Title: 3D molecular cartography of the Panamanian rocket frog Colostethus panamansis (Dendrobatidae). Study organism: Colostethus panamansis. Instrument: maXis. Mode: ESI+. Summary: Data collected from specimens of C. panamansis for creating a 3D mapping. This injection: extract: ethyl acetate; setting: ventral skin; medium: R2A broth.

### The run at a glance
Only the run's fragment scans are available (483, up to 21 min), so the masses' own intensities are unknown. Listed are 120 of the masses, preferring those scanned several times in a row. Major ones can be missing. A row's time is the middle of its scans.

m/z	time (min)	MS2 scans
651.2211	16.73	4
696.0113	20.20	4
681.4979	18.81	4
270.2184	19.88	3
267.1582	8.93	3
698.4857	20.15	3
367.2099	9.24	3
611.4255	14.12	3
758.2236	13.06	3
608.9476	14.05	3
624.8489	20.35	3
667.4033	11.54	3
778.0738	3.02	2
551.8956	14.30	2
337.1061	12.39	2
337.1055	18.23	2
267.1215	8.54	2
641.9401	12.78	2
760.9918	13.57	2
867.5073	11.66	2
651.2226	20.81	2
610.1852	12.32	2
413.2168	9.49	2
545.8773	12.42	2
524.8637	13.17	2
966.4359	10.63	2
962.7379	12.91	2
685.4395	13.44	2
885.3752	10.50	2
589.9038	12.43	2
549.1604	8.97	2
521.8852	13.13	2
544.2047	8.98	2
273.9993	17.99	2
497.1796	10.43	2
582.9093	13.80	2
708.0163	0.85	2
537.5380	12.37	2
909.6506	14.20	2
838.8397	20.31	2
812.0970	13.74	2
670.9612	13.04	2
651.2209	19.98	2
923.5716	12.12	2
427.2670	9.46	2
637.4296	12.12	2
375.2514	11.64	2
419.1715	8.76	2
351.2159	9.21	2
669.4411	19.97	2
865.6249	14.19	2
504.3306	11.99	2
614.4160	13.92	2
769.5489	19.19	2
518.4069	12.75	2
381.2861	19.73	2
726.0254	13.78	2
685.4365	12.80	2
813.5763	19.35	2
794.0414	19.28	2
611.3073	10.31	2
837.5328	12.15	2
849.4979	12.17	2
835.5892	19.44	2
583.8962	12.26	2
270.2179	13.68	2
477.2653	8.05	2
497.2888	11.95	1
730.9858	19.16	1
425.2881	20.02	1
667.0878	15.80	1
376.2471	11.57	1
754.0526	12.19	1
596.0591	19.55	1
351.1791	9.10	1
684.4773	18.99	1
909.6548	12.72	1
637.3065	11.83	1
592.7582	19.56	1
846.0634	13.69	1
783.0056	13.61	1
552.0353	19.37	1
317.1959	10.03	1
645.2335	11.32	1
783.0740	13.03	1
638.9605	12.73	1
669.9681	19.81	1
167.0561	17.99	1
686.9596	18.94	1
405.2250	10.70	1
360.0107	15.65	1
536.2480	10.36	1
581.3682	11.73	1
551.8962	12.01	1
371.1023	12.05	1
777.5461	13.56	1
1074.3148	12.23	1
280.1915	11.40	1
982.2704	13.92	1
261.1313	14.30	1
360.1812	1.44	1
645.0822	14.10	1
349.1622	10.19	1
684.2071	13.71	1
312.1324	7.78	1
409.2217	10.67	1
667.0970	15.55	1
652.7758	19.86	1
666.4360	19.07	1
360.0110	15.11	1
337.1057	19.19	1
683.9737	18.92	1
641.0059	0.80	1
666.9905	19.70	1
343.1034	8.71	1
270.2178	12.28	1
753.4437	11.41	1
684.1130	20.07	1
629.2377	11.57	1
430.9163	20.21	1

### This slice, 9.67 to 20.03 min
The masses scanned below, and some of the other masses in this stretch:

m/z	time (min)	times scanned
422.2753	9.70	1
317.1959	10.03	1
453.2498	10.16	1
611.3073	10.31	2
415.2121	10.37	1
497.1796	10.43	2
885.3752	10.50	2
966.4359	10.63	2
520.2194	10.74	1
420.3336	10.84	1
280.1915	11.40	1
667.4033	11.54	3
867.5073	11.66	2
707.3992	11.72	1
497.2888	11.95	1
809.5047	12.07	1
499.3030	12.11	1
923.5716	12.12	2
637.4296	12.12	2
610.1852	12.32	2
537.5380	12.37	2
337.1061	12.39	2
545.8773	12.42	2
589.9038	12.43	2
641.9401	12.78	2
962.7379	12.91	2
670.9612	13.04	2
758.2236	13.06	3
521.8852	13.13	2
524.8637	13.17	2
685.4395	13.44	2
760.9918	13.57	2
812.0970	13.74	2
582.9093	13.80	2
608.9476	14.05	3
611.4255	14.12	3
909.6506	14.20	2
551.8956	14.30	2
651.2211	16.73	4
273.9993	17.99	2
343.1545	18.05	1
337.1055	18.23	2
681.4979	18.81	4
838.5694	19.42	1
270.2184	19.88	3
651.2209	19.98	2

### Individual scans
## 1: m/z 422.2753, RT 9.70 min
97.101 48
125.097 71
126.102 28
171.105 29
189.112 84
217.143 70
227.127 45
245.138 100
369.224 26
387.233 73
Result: Low-mass fragments fit 97.101 C7H13+. Formula: undetermined. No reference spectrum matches.

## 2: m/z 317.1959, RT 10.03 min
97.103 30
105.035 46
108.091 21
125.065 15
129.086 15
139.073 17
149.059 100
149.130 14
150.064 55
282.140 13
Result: Low-mass fragments fit 97.103 C7H13+. Formula: undetermined. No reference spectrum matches.

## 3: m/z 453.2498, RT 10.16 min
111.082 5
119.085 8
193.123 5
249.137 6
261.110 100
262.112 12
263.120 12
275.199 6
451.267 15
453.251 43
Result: Low-mass fragments fit 111.082 C7H11O+. Tentative formulas, best first: C25H33N4O4+ 0.08. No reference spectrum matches.

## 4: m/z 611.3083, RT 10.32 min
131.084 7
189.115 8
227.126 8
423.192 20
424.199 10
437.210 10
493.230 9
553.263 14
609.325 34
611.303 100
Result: Best ion formula, uncertain: C29H48NaO12+. Another ion of the same compound would help confirm this. Confidence 0.71.
Fragment ions: 437.210 = C21H34NaO8+; 611.303 = C29H48NaO12+ precursor

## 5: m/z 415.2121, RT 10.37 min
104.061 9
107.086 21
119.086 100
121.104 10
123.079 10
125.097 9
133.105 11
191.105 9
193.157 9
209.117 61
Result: Ion C24H31O6+, likely [M+H]+ of C24H30O6; structure open. This scan alone may not settle the call. Confidence 0.75.
Fragment ions: 107.086 = C8H11+; 119.086 = C9H11+; 123.079 = C8H11O+; 125.097 = C8H13O+; 191.105 = C12H15O2+; 193.157 = C13H21O+; 209.117 = C12H17O3+

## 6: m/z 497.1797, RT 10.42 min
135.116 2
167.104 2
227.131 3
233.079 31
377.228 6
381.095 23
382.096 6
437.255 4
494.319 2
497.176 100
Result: Ion C25H30NaO9+, likely [M+Na]+ of C25H30O9; structure open. Confidence 0.86. Likely class: Benzene and substituted derivatives. This scan alone may not settle the call.
Fragment ions: 167.104 = C8H16NaO2+; 381.095 = C19H18NaO7+; 497.176 = C25H30NaO9+ precursor

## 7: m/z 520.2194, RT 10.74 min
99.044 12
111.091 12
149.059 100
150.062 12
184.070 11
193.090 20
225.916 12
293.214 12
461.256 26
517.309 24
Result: Formula: undetermined. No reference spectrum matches.

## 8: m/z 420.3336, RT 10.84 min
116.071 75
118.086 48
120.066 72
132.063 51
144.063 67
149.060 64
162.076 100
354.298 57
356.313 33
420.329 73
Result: Ion C22H46NO6+, likely [M+H]+ of C22H45NO6; structure open. Confidence 0.97.
Fragment ions: 116.071 = C5H10NO2+; 118.086 = C5H12NO2+; 120.066 = C4H10NO3+; 149.060 = C9H9O2+; 162.076 = C6H12NO4+; 354.298 = C21H40NO3+; 356.313 = C21H42NO3+ (CH2O2 + H2O lost); 420.329 = C22H46NO6+ precursor

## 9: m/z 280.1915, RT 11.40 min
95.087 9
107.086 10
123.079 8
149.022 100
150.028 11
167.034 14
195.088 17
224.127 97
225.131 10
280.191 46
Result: Best ion formula, uncertain: C16H26NO3+. This scan alone may not settle the call. Confidence 0.75.
Fragment ions: 95.087 = C7H11+; 107.086 = C8H11+; 123.079 = C8H11O+; 149.022 = C8H5O3+; 224.127 = C12H18NO3+ (C4H8 lost); 280.191 = C16H26NO3+ precursor

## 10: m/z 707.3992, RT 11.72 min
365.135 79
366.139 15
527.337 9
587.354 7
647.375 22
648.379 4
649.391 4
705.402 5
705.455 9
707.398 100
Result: Neutral losses: C2H4O2 to 647.375, C6H12O6 to 527.337. Tentative formulas, best first: C31H64O15P+ 0.27. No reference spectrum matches.

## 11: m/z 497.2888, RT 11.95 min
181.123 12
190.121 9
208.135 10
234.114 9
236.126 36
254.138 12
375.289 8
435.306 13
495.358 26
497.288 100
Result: Ion C28H42NaO6+, likely [M+Na]+ of C28H42O6; structure open. Another ion of the same compound would help confirm this. Confidence 0.77.
Fragment ions: 181.123 = C11H17O2+; 497.288 = C28H42NaO6+ precursor

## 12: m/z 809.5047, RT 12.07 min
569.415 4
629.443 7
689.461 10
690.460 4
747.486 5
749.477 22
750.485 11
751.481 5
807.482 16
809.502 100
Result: Neutral losses: C2H4O2 to 749.477, C6H12O6 to 629.443. Formula: undetermined. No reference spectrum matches.

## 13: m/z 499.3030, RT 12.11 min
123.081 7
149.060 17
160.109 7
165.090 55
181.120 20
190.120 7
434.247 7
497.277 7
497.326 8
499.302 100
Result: Tentative formulas, best first: C25H43N2O8+ 0.12. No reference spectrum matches.

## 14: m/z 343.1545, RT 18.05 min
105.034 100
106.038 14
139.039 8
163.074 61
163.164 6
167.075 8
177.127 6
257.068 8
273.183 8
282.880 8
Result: Tentatively Di(propylene glycol) dibenzoate, CC(COCC(C)OC(=O)c1ccccc1)OC(=O)c1ccccc1 (C20H22O5, [M+H]+). Confidence 0.54.
Structure candidates for C20H22O5 [M+H]+, most likely first: Di(propylene glycol) dibenzoate, CC(COCC(C)OC(=O)c1ccccc1)OC(=O)c1ccccc1 (0.54); 3-(2-benzoyloxypropoxy)propyl benzoate, CC(COCCCOC(=O)c1ccccc1)OC(=O)c1ccccc1 (0.09); 2-(2-benzoyloxypropoxy)propyl benzoate, CC(COC(=O)c1ccccc1)OCC(C)OC(=O)c1ccccc1 (0.07); 3-(3-benzoyloxypropoxy)propyl benzoate, O=C(OCCCOCCCOC(=O)c1ccccc1)c1ccccc1 (0.06); other (0.24)
Fragment ions: 105.034 = C7H5O+; 139.039 = C7H7O3+; 163.074 = C10H11O2+; 177.127 = C12H17O+

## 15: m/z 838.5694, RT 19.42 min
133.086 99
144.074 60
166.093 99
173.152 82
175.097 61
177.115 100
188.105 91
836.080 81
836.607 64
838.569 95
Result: Formula: undetermined. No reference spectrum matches.

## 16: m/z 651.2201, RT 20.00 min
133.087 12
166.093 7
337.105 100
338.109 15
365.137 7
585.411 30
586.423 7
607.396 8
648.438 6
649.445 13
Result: Best ion formula, uncertain: C36H36NaO10+. This scan alone may not settle the call. Confidence 0.72.

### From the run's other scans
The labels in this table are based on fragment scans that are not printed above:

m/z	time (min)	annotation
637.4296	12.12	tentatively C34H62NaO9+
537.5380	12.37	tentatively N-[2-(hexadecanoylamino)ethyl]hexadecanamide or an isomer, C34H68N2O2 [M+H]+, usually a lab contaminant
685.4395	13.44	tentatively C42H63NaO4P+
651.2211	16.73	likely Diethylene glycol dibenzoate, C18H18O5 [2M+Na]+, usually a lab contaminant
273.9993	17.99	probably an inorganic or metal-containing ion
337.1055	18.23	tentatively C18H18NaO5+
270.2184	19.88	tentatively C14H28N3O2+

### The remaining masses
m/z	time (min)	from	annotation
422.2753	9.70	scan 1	unassigned
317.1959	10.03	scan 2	unassigned
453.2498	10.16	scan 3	unassigned
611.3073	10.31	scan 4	tentatively C29H48NaO12+
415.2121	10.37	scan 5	probably C24H30O6 [M+H]+
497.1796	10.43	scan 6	probably C25H30O9 [M+Na]+
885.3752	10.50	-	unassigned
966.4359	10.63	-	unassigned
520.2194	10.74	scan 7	unassigned
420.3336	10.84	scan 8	probably C22H45NO6 [M+H]+
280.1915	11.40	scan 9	tentatively C16H26NO3+
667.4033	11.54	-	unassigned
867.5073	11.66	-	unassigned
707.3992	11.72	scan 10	unassigned
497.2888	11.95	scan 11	probably C28H42O6 [M+Na]+
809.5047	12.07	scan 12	unassigned
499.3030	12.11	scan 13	unassigned
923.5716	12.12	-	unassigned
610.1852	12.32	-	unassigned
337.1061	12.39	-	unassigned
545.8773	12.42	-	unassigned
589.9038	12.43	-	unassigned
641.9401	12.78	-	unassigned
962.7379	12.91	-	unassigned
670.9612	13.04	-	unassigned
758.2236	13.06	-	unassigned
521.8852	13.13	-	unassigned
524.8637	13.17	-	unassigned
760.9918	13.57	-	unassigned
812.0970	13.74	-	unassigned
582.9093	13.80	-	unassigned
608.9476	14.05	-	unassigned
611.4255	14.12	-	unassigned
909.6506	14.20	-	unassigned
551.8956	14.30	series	probably a PEG-type polymer or detergent, in a series 44.026 Da apart in neutral mass
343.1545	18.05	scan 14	tentatively Di(propylene glycol) dibenzoate, C20H22O5 [M+H]+, usually a lab contaminant
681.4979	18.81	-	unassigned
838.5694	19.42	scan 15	unassigned
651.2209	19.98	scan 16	tentatively C36H36NaO10+